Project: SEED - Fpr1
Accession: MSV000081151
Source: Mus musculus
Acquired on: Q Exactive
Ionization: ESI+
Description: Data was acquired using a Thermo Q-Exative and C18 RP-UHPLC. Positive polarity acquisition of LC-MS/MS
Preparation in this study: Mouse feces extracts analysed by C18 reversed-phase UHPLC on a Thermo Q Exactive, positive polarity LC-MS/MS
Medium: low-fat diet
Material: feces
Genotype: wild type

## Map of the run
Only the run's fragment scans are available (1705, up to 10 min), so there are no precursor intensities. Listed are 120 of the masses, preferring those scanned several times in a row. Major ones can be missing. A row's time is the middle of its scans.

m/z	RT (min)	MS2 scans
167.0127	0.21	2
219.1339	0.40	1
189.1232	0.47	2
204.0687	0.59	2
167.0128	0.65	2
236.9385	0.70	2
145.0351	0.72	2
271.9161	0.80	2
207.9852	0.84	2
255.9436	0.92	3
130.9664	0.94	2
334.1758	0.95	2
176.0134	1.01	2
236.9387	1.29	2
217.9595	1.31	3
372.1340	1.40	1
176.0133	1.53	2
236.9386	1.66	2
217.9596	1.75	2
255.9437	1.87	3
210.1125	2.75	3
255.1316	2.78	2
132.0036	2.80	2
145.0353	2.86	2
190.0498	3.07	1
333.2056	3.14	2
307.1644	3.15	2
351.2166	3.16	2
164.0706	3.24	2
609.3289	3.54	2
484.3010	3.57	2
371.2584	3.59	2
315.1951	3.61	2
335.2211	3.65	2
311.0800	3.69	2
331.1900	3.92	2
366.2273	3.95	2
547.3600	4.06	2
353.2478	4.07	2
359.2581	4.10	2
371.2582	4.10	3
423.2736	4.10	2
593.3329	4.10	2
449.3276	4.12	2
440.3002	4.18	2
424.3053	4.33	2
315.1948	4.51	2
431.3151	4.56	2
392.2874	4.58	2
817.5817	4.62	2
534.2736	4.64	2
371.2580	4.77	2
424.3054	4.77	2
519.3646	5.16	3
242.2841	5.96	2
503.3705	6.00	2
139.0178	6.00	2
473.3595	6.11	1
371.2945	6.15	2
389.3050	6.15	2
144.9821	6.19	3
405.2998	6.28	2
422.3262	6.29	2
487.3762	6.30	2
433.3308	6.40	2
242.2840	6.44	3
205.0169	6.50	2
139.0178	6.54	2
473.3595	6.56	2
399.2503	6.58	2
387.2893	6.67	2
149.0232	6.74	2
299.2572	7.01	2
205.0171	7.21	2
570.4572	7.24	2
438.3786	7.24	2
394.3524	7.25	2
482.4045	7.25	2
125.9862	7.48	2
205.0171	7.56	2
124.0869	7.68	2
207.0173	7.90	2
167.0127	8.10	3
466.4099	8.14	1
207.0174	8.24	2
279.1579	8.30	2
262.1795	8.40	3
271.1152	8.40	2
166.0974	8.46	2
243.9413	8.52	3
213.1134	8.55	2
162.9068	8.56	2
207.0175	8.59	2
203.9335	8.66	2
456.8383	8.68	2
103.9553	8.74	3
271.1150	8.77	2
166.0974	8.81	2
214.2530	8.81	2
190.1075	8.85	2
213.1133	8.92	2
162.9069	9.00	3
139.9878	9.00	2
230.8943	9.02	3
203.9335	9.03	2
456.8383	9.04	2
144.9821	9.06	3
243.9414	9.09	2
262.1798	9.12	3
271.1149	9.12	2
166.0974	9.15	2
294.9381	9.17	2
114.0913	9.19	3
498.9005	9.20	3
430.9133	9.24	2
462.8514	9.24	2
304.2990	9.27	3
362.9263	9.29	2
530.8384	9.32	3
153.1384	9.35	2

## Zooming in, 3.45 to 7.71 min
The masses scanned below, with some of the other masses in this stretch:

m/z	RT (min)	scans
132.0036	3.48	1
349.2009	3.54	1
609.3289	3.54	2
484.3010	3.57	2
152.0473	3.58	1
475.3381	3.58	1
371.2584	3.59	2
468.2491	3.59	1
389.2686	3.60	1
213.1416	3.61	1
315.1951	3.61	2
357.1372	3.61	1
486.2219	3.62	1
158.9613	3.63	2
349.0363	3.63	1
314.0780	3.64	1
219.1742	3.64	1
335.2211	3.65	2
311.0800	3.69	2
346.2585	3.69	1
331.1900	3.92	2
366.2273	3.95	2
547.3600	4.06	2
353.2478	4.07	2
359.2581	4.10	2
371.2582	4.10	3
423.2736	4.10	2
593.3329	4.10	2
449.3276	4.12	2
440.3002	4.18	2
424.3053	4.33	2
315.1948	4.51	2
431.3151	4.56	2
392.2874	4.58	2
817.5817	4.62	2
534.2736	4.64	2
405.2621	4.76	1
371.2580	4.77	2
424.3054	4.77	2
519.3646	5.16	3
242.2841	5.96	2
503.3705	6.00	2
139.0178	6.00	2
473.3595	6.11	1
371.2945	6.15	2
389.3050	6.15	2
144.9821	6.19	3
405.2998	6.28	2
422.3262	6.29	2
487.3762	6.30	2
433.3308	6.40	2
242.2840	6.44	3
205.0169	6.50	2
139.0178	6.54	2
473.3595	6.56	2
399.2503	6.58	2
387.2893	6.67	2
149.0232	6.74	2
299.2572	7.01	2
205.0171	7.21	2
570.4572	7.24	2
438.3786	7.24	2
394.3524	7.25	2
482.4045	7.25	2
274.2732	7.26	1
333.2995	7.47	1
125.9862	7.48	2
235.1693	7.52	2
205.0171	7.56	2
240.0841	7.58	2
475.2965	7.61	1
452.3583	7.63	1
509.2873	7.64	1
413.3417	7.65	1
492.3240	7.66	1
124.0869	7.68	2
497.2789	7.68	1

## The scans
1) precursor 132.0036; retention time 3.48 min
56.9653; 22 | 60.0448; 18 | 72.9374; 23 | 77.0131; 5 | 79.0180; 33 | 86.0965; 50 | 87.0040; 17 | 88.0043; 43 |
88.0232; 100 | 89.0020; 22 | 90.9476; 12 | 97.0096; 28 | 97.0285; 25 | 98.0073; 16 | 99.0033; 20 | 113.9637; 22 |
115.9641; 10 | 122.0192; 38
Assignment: Not annotated.

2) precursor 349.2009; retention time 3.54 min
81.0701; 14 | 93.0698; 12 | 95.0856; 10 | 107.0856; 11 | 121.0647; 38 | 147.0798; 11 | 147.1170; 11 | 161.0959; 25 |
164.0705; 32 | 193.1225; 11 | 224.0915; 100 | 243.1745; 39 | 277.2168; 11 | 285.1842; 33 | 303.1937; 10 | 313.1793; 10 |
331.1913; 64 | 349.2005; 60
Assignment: Ion C20H29O5+, likely [M+H]+ of C20H28O5; structure open.
Assigned peaks: 81.0701 = C6H9+ | 93.0698 = C7H9+ | 95.0856 = C7H11+ | 107.0856 = C8H11+ | 121.0647 = C8H9O+ | 147.0798 = C10H11O+ | 147.1170 = C11H15+ | 161.0959 = C11H13O+ | 193.1225 = C12H17O2+ | 243.1745 = C17H23O+ | 277.2168 = C18H29O2+ (C2O3 lost) | 285.1842 = C19H25O2+ (CH2O2 + H2O lost) | 313.1793 = C20H25O3+ (2 H2O lost) | 331.1913 = C20H27O4+ (H2O lost) | 349.2005 = C20H29O5+ (precursor)

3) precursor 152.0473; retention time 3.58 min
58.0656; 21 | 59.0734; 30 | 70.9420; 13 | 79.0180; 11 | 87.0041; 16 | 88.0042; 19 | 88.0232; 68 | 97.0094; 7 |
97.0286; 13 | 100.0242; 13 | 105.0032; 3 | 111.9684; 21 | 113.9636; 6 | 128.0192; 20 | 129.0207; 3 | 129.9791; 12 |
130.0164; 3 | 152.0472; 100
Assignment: Best ion formula, uncertain: C6H11KNO+. Another ion of the same compound would help confirm this. Much of the strong signal is not assigned to this ion.

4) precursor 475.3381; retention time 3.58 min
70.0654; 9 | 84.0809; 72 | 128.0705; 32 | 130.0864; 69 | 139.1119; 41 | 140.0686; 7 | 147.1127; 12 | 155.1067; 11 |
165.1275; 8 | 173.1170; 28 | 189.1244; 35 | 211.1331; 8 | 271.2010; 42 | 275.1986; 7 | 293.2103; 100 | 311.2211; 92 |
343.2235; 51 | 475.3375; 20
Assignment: Best ion formula, uncertain: C24H47N2O7+.
Assigned peaks: 70.0654 = C4H8N+ | 84.0809 = C5H10N+ | 128.0705 = C6H10NO2+ | 130.0864 = C6H12NO2+ | 139.1119 = C9H15O+ | 147.1127 = C6H15N2O2+ | 155.1067 = C9H15O2+ | 165.1275 = C11H17O+ | 173.1170 = C9H17O3+ | 211.1331 = C12H19O3+ | 271.2010 = C14H27N2O3+ | 311.2211 = C18H31O4+ | 343.2235 = C17H31N2O5+ | 475.3375 = C24H47N2O7+ (precursor)

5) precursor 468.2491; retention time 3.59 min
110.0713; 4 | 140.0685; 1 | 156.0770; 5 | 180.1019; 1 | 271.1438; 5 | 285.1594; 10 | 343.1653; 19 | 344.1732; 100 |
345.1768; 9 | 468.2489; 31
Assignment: Ranked ion formulas (unconfirmed): C26H34N3O5+ 0.84. If right, neutral C26H33N3O5, [M+H]+. Assuming C26H34N3O5+: fragment formulas: 343.1653 C19H23N2O4+, 285.1594 C17H21N2O2+, 271.1438 C16H19N2O2+, 156.0770 C6H10N3O2+.

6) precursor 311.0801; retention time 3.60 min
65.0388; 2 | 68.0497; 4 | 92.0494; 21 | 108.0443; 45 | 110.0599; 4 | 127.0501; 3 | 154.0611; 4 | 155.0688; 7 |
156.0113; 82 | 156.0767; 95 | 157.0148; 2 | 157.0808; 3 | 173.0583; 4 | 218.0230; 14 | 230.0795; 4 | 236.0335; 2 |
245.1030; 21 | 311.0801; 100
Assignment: Neutral formula C12H14N4O4S ([M+H]+); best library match Sulfadimethoxine, SMILES COc1cc(NS(=O)(=O)c2ccc(N)cc2)nc(OC)n1. The spectrum does not separate it from Sulfadoxine (COc1ncnc(NS(=O)(=O)c2ccc(N)cc2)c1OC). Belongs to Benzene and substituted derivatives.
Assigned peaks: 65.0388 = C5H5+ | 92.0494 = C6H6N+ | 108.0443 = C6H6NO+ | 110.0599 = C6H8NO+ | 127.0501 = C5H7N2O2+ | 154.0611 = C6H8N3O2+ | 156.0113 = C6H6NO2S+ | 156.0767 = C6H10N3O2+ | 218.0230 = C6H8N3O4S+ (C6H7N lost) | 245.1030 = C12H13N4O2+ (H2O2S lost) | 311.0801 = C12H15N4O4S+ (precursor)

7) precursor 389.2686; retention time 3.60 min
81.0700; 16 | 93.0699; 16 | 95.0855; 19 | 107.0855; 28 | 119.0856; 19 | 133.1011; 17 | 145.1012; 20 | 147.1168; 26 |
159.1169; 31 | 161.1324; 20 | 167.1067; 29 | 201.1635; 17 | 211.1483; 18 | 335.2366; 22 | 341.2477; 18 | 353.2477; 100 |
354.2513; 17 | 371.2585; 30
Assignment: Ion C24H37O4+, likely [M+H-2H2O]+ of C24H40O6; structure open. Likely class: Steroids and steroid derivatives.
Assigned peaks: 81.0700 = C6H9+ | 93.0699 = C7H9+ | 95.0855 = C7H11+ | 107.0855 = C8H11+ | 119.0856 = C9H11+ | 133.1011 = C10H13+ | 145.1012 = C11H13+ | 147.1168 = C11H15+ | 159.1169 = C12H15+ | 161.1324 = C12H17+ | 167.1067 = C10H15O2+ | 201.1635 = C15H21+ | 211.1483 = C16H19+ | 335.2366 = C24H31O+ (3 H2O lost) | 341.2477 = C23H33O2+ (CH4O2 lost) | 353.2477 = C24H33O2+ (2 H2O lost) | 371.2585 = C24H35O3+ (H2O lost)
Chance of each structure: 0.11 3beta,7alpha,12alpha-Trihydroxychol-5-en-24-oic Acid, CC(CCC(=O)O)C1CCC2C3C(O)C=C4CC(O)CCC4(C)C3CC(O)C12C as [M+H-H2O]+ | 0.05 CC(CCC(=O)O)C1CCC2C3C(O)C(O)C4CC(O)CCC4(C)C3CC(O)C12C as [M+H-2H2O]+ | 0.04 CC(CCC(=O)O)C1CCC2C3C(=O)C(O)C4CC(O)CCC4(C)C3CCC12C as [M+H-H2O]+ | 0.80 other

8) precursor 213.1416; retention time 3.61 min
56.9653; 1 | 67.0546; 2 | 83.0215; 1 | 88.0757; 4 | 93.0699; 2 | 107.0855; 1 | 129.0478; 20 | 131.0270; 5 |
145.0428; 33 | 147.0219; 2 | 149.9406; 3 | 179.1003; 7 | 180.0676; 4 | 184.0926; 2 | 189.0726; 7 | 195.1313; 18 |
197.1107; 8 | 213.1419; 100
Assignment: Losses from the precursor: H2O to 195.1313. By mass alone: 93.0699 C7H9+.

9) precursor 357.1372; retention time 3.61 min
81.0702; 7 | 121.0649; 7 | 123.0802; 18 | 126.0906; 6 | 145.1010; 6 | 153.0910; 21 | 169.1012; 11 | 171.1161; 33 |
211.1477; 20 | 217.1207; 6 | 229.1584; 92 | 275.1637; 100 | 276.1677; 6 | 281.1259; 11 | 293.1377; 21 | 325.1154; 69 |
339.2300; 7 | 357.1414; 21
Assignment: By mass alone: 169.1012 C13H13+, 153.0910 C9H13O2+, 145.1010 C11H13+, 123.0802 C8H11O+, 121.0649 C8H9O+, 81.0702 C6H9+.

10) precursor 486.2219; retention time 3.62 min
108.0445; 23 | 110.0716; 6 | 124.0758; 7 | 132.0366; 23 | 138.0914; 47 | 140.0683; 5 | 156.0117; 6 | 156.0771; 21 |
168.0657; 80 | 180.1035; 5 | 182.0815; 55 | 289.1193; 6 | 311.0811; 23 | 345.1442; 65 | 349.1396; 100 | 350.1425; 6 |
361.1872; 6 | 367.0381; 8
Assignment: By mass alone: 168.0657 C8H10NO3+, 156.0771 C6H10N3O2+, 138.0914 C8H12NO+, 124.0758 C7H10NO+, 110.0716 C5H8N3+, 108.0445 C6H6NO+.

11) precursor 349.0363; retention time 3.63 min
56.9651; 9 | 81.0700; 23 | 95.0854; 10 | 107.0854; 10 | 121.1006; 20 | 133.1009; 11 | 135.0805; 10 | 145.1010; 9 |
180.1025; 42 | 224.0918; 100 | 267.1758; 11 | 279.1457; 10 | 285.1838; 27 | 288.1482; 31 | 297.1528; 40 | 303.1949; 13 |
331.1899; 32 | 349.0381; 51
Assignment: Elutes with scan 6, and together they fit one molecule, C12H14N4O4S, as [M+H]+ there and [M+K]+ here. [M+K]+ of C12H14N4O4S, probably Sulfadimethoxine, COc1cc(NS(=O)(=O)c2ccc(N)cc2)nc(OC)n1. Likely class: Benzene and substituted derivatives. Another ion of the same compound would help confirm this.
Assigned peaks: 81.0700 = C6H9+ | 95.0854 = C7H11+ | 107.0854 = C8H11+ | 121.1006 = C9H13+ | 133.1009 = C10H13+ | 135.0805 = C9H11O+ | 180.1025 = C10H14NO2+ | 224.0918 = C11H14NO4+ | 349.0381 = C12H14KN4O4S+ (precursor)

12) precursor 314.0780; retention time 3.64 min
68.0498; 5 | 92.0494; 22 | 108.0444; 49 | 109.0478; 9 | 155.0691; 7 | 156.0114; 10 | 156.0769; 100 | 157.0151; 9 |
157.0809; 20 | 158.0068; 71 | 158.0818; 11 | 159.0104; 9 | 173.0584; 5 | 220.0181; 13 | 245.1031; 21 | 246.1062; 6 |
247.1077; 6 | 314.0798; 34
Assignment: By mass alone: 156.0769 C6H10N3O2+, 108.0444 C6H6NO+, 92.0494 C6H6N+.

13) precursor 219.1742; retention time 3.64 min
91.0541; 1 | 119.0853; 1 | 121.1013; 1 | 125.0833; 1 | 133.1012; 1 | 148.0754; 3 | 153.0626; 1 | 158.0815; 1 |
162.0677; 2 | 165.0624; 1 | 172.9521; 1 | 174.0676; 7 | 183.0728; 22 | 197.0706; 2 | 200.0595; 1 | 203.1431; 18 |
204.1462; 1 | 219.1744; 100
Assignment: Best ion formula, uncertain: C15H23O+. May be an in-source fragment.

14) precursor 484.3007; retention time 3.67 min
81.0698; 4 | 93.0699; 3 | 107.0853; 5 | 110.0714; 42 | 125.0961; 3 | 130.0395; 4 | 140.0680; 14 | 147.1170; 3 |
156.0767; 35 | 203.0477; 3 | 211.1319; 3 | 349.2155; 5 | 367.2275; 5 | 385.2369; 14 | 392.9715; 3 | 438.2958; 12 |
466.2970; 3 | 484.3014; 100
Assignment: Ion C24H42N3O7+, likely [M+H]+ of C24H41N3O7; structure open. A better scan would help confirm this.
Assigned peaks: 81.0698 = C6H9+ | 93.0699 = C7H9+ | 107.0853 = C8H11+ | 110.0714 = C5H8N3+ | 125.0961 = C8H13O+ | 130.0395 = C7H4N3+ | 147.1170 = C11H15+ | 156.0767 = C6H10N3O2+ | 349.2155 = C22H27N3O+• | 385.2369 = C22H31N3O3+• | 438.2958 = C23H40N3O5+ (CH2O2 lost) | 484.3014 = C24H42N3O7+ (precursor)

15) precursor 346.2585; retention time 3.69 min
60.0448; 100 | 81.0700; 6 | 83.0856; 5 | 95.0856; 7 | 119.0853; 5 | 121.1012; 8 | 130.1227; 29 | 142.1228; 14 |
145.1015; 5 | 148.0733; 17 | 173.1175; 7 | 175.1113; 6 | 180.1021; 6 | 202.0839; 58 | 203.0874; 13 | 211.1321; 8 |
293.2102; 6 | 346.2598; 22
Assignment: Best ion formula, uncertain: C18H36NO5+. A better scan would help confirm this.
Assigned peaks: 81.0700 = C6H9+ | 83.0856 = C6H11+ | 95.0856 = C7H11+ | 119.0853 = C9H11+ | 121.1012 = C9H13+ | 145.1015 = C11H13+ | 173.1175 = C9H17O3+ | 175.1113 = C12H15O+ | 180.1021 = C10H14NO2+ | 293.2102 = C18H29O3+ (2 H2O + NH3 lost) | 346.2598 = C18H36NO5+ (precursor)

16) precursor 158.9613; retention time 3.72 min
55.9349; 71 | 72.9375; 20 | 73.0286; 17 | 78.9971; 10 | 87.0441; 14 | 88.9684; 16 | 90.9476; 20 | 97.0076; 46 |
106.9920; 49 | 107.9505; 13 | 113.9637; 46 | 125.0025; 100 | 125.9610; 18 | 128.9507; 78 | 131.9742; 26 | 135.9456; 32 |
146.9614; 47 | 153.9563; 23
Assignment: Reads as salt cluster ion.

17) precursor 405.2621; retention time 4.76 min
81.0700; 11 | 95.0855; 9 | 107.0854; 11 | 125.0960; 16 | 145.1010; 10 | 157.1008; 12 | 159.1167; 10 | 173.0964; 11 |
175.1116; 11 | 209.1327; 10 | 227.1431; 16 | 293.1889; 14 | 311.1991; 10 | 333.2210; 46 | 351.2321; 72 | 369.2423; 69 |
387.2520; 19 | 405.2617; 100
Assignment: Ion C24H37O5+, likely [M+H]+ of C24H36O5; structure open. Likely class: Steroids and steroid derivatives.
Assigned peaks: 81.0700 = C6H9+ | 95.0855 = C7H11+ | 107.0854 = C8H11+ | 125.0960 = C8H13O+ | 145.1010 = C11H13+ | 157.1008 = C12H13+ | 159.1167 = C12H15+ | 173.0964 = C12H13O+ | 175.1116 = C12H15O+ | 209.1327 = C16H17+ | 227.1431 = C16H19O+ | 333.2210 = C24H29O+ | 351.2321 = C24H31O2+ (3 H2O lost) | 369.2423 = C24H33O3+ (2 H2O lost) | 387.2520 = C24H35O4+ (H2O lost) | 405.2617 = C24H37O5+ (precursor)
Chance of each structure for C24H36O5 [M+H]+: 0.15 12alpha-hydroxy-3,7-diketocholanic acid, CC(CCC(=O)O)C1CCC2C3C(=O)CC4CC(=O)CCC4(C)C3CC(O)C12C | 0.09 3alpha,12alpha-Dihydroxy-6-oxo-5beta-chol-7-en-24-oic Acid, CC(CCC(=O)O)C1CCC2C3=CC(=O)C4CC(O)CCC4(C)C3CC(O)C21C | 0.04 6,7-diketolithocholic acid, CC(CCC(=O)O)C1CCC2C3C(=O)C(=O)C4CC(O)CCC4(C)C3CCC12C | 0.04 3alpha-Hydroxy-1,7-dioxo-5beta-cholan-24-oic Acid, CC(CCC(=O)O)C1CCC2C3C(=O)CC4CC(O)CC(=O)C4(C)C3CCC12C | 0.03 2beta,3beta-Dihydroxy-6-oxo-5alpha-chol-7-en-24-oic acid, CC(CCC(=O)O)C1CCC2C3=CC(=O)C4CC(O)C(O)CC4(C)C3CCC21C | 0.65 other

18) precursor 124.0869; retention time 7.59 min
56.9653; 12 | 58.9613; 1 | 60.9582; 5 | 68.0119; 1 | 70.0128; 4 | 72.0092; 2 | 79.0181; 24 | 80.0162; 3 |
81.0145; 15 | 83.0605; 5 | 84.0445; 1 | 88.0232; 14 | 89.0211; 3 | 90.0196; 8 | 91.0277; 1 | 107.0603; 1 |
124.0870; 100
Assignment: Best ion formula, uncertain: C6H10N3+.

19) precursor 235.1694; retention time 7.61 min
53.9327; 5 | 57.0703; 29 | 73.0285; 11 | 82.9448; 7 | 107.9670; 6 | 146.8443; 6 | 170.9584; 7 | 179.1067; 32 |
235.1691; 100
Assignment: Tentatively 3,5-Ditert-butyl-4-hydroxybenzaldehyde, CC(C)(C)c1cc(C=O)cc(C(C)(C)C)c1O (C15H22O2, [M+H]+).
Assigned peaks: 57.0703 = C4H9+ | 73.0285 = C3H5O2+ | 179.1067 = C11H15O2+ (C4H8 lost) | 235.1691 = C15H23O2+ (precursor)
Chance of each structure for C15H22O2 [M+H]+: 0.66 3,5-Ditert-butyl-4-hydroxybenzaldehyde, CC(C)(C)c1cc(C=O)cc(C(C)(C)C)c1O | 0.19 3,5-Di-tert-butylsalicylaldehyde, CC(C)(C)c1cc(C=O)c(O)c(C(C)(C)C)c1 | 0.03 3,5-Di-tert-butylbenzoic acid, CC(C)(C)c1cc(C(=O)O)cc(C(C)(C)C)c1 | 0.12 other

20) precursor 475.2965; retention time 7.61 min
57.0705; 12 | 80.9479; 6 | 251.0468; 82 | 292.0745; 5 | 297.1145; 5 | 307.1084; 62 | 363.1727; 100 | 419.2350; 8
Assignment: Tentatively bis(2,4-ditert-butylphenyl) hydrogen phosphate, CC(C)(C)c1ccc(OP(=O)(O)Oc2ccc(C(C)(C)C)cc2C(C)(C)C)c(C(C)(C)C)c1 (C28H43O4P, [M+H]+).
Assigned peaks: 57.0705 = C4H9+ | 251.0468 = C12H12O4P+ | 307.1084 = C16H20O4P+ | 363.1727 = C20H28O4P+ | 419.2350 = C24H36O4P+ (C4H8 lost)
Chance of each structure for C28H43O4P [M+H]+: 0.59 bis(2,4-ditert-butylphenyl) hydrogen phosphate, CC(C)(C)c1ccc(OP(=O)(O)Oc2ccc(C(C)(C)C)cc2C(C)(C)C)c(C(C)(C)C)c1 | 0.41 other

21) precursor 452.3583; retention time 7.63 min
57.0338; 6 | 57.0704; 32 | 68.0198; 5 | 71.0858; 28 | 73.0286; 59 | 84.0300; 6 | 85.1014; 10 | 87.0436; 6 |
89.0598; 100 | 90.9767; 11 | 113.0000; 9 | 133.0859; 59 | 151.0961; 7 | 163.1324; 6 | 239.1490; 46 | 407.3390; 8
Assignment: Ion C23H50NO7+, likely [M+NH4]+ of C23H46O7; structure open. Likely class: Carboxylic acids and derivatives.
Assigned peaks: 57.0338 = C3H5O+ | 57.0704 = C4H9+ | 71.0858 = C5H11+ | 73.0286 = C3H5O2+ | 85.1014 = C6H13+ | 87.0436 = C4H7O2+ | 89.0598 = C4H9O2+ | 133.0859 = C6H13O3+ | 151.0961 = C6H15O4+ | 163.1324 = C8H19O3+ | 239.1490 = C10H23O6+
Chance of each structure for C23H46O7 [M+NH4]+: 0.09 CCCCCCCCCCCCOCCOCCOCCOCCOCCOC=O (in silico) | 0.07 C=CCCCCCCCCCOCCOCCOCCOCCOCCOCCO | 0.84 other

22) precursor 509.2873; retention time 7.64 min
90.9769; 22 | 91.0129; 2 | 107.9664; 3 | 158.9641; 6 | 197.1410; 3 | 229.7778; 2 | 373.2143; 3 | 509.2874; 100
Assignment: Best ion formula, uncertain: C29H42NaO6+. Another ion of the same compound would help confirm this.

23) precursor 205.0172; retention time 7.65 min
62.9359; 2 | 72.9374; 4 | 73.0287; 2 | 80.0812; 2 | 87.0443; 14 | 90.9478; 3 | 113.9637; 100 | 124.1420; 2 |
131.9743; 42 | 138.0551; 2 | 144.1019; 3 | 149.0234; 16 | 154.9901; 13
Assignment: Reads as inorganic or metal-containing ion.

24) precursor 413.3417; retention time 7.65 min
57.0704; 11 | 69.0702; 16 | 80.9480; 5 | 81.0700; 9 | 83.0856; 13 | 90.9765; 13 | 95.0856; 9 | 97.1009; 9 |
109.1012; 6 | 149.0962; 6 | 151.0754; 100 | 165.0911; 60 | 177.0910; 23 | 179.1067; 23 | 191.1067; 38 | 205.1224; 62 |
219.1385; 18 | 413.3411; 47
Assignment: [M+H]+ of C28H44O2; a weak lead is CC(C)=CCCC(C)CCCC(C)=CCCC1(C)CCc2cc(O)c(C)c(C)c2O1 or something close to it. Likely class: Prenol lipids.
Assigned peaks: 57.0704 = C4H9+ | 69.0702 = C5H9+ | 81.0700 = C6H9+ | 83.0856 = C6H11+ | 95.0856 = C7H11+ | 97.1009 = C7H13+ | 109.1012 = C8H13+ | 149.0962 = C10H13O+ | 151.0754 = C9H11O2+ | 165.0911 = C10H13O2+ | 177.0910 = C11H13O2+ | 179.1067 = C11H15O2+ | 191.1067 = C12H15O2+ | 205.1224 = C13H17O2+ | 219.1385 = C14H19O2+ | 413.3411 = C28H45O2+ (precursor)
Chance of each structure for C28H44O2 [M+H]+: 0.37 CC(C)=CCCC(C)CCCC(C)=CCCC1(C)CCc2cc(O)c(C)c(C)c2O1 | 0.20 CC(=CCCC1(C)CCc2c(C)c(O)cc(C)c2O1)CCC=C(C)CCCC(C)C | 0.03 C=CC(C(C)CCC=C(C)CCCC(C)C)C1(C)CCc2c(C)c(O)cc(C)c2O1 | 0.40 other

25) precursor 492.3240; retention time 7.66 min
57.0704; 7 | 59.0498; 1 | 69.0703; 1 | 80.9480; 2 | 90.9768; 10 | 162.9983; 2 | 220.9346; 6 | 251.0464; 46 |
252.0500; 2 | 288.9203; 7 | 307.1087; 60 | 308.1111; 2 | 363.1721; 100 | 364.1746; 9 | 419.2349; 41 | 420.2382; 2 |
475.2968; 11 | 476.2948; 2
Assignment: Elutes with scan 20, and together they fit one molecule, C28H43O4P, as [M+H]+ there and [M+NH4]+ here. Tentatively bis(2,4-ditert-butylphenyl) hydrogen phosphate, CC(C)(C)c1ccc(OP(=O)(O)Oc2ccc(C(C)(C)C)cc2C(C)(C)C)c(C(C)(C)C)c1 (C28H43O4P, [M+NH4]+). Likely class: Organic phosphoric acids and derivatives.
Assigned peaks: 57.0704 = C4H9+ | 251.0464 = C12H12O4P+ | 307.1087 = C16H20O4P+ | 363.1721 = C20H28O4P+ | 419.2349 = C24H36O4P+ (C4H11N lost) | 475.2968 = C28H44O4P+ (NH3 lost)
Chance of each structure for C28H43O4P [M+NH4]+: 0.64 bis(2,4-ditert-butylphenyl) hydrogen phosphate, CC(C)(C)c1ccc(OP(=O)(O)Oc2ccc(C(C)(C)C)cc2C(C)(C)C)c(C(C)(C)C)c1 | 0.04 bis(2,6-ditert-butylphenyl) hydrogen phosphate, CC(C)(C)c1cccc(C(C)(C)C)c1OP(=O)(O)Oc1c(C(C)(C)C)cccc1C(C)(C)C | 0.03 bis(3,5-ditert-butylphenyl) hydrogen phosphate, CC(C)(C)c1cc(OP(=O)(O)Oc2cc(C(C)(C)C)cc(C(C)(C)C)c2)cc(C(C)(C)C)c1 | 0.29 other

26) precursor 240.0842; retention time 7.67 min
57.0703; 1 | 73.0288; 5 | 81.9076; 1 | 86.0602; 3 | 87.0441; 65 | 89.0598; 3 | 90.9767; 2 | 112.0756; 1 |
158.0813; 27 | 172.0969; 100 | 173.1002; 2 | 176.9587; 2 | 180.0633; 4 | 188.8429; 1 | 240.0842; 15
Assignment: Best ion formula, uncertain: C9H15NNaO5+. Another ion of the same compound would help confirm this.
Assigned peaks: 73.0288 = C3H5O2+ | 87.0441 = C4H7O2+ | 158.0813 = C7H12NO3+ (C2H3NaO2 lost) | 172.0969 = C8H14NO3+ (CHNaO2 lost) | 180.0633 = C7H11NNaO3+ (C2H4O2 lost) | 240.0842 = C9H15NNaO5+ (precursor)

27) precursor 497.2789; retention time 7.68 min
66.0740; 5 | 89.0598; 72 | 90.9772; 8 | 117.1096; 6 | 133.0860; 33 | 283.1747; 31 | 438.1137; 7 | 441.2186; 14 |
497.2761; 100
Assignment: Elutes with scan 20, and the two masses fit one molecule, C28H43O4P, as [M+H]+ there and [M+Na]+ here. Going by this scan only: By mass alone: 133.0860 C6H13O3+, 89.0598 C4H9O2+.

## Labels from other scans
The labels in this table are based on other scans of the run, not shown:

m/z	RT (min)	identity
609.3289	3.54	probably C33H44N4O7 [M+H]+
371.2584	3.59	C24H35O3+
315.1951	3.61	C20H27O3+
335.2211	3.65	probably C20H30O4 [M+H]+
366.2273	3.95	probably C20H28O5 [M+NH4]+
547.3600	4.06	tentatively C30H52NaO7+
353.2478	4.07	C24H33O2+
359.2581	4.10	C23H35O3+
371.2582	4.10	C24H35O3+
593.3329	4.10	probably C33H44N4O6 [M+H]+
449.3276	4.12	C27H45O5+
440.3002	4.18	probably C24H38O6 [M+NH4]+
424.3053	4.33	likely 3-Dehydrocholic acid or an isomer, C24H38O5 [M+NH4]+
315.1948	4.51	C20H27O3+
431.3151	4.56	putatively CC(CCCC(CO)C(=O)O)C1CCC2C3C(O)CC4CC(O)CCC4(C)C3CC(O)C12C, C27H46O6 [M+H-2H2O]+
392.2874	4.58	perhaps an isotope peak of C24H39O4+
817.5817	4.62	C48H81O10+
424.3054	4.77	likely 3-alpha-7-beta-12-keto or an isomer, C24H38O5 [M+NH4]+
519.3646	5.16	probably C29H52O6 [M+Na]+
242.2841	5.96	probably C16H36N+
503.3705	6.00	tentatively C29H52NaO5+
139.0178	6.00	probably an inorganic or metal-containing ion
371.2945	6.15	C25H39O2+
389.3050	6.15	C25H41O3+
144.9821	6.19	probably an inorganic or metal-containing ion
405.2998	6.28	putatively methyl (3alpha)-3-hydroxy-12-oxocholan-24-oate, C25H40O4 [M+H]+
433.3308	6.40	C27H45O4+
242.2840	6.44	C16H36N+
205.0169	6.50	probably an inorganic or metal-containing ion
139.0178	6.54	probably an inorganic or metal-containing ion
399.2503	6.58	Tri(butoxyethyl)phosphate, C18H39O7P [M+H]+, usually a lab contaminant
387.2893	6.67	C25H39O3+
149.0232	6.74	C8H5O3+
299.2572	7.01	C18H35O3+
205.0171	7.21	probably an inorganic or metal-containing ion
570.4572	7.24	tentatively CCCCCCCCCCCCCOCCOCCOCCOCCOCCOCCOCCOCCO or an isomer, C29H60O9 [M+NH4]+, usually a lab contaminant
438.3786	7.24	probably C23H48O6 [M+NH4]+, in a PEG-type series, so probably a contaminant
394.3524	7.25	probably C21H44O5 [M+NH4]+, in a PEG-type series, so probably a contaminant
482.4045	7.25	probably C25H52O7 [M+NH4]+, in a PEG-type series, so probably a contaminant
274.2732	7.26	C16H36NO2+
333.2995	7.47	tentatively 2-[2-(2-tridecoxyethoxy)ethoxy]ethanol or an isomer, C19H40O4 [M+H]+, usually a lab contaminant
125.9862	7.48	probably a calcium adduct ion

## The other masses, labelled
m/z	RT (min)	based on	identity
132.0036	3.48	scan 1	unassigned
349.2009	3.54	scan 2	probably C20H28O5 [M+H]+
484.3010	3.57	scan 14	probably C24H41N3O7 [M+H]+
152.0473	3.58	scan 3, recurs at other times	tentatively C6H11KNO+ (the spectrum may be mixed) (perhaps background, or a peak's tail)
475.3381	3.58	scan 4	tentatively C24H47N2O7+
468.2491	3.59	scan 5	unassigned
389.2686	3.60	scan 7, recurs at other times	probably C24H40O6 [M+H-2H2O]+ (perhaps background, or a peak's tail)
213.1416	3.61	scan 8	unassigned
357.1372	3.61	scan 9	unassigned
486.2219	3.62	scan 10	unassigned
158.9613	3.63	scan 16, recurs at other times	probably a salt cluster ion (perhaps background, or a peak's tail)
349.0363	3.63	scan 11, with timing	probably [M+K]+ of the molecule that gives 311.0800 (putatively Sulfadimethoxine or an isomer), often an added standard
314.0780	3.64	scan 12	unassigned
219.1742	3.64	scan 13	tentatively C15H23O+
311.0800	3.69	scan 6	putatively Sulfadimethoxine or an isomer, C12H14N4O4S [M+H]+, often an added standard
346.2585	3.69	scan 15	tentatively C18H36NO5+
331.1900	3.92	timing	probably [M+H-H2O]+ of the molecule that gives 366.2273 (C20H28O5)
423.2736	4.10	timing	probably [M+H]+ of the molecule that gives 440.3002 (C24H38O6)
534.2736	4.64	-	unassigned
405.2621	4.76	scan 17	probably C24H36O5 [M+H]+
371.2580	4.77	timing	probably [M+H-2H2O]+ of the molecule that gives 424.3054 (likely 3-alpha-7-beta-12-keto or an isomer)
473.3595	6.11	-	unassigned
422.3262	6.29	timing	probably [M+NH4]+ of the molecule that gives 405.2998 (C25H40O4)
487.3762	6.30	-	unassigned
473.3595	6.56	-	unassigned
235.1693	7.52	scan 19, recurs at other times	tentatively 3,5-Ditert-butyl-4-hydroxybenzaldehyde, C15H22O2 [M+H]+, usually a lab contaminant (perhaps background, or a peak's tail)
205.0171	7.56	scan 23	probably an inorganic or metal-containing ion
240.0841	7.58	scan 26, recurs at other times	tentatively C9H15NNaO5+ (perhaps background, or a peak's tail)
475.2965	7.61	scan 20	tentatively bis(2,4-ditert-butylphenyl) hydrogen phosphate, C28H43O4P [M+H]+, usually a lab contaminant
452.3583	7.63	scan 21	probably C23H46O7 [M+NH4]+
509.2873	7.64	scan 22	tentatively C29H42NaO6+
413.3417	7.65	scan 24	tentatively CC(C)=CCCC(C)CCCC(C)=CCCC1(C)CCc2cc(O)c(C)c(C)c2O1 or an isomer, C28H44O2 [M+H]+
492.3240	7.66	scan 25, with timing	probably [M+NH4]+ of the molecule that gives 475.2965 (C28H43O4P), usually a lab contaminant
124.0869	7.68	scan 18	tentatively C6H10N3+
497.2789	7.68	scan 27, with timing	probably [M+Na]+ of the molecule that gives 475.2965 (C28H43O4P), usually a lab contaminant

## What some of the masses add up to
- At 3.69 min, 2 masses probably come from one molecule, putatively Sulfadimethoxine or an isomer (C12H14N4O4S), often an added standard: 311.0800 [M+H]+ and 349.0363 [M+K]+.
- At 3.95 min, 2 masses probably come from one molecule, C20H28O5: 366.2273 [M+NH4]+ and 331.1900 [M+H-H2O]+.
- At 4.18 min, 2 masses probably come from one molecule, C24H38O6: 440.3002 [M+NH4]+ and 423.2736 [M+H]+.
- At 4.77 min, 2 masses probably come from one molecule, likely 3-alpha-7-beta-12-keto or an isomer (C24H38O5): 424.3054 [M+NH4]+ and 371.2580 [M+H-2H2O]+.
- At 6.28 min, 2 masses probably come from one molecule, putatively methyl (3alpha)-3-hydroxy-12-oxocholan-24-oate (C25H40O4): 405.2998 [M+H]+ and 422.3262 [M+NH4]+.
- At 7.61 min, 3 masses probably come from one molecule, tentatively bis(2,4-ditert-butylphenyl) hydrogen phosphate (C28H43O4P), usually a lab contaminant: 475.2965 [M+H]+, 497.2789 [M+Na]+ and 492.3240 [M+NH4]+.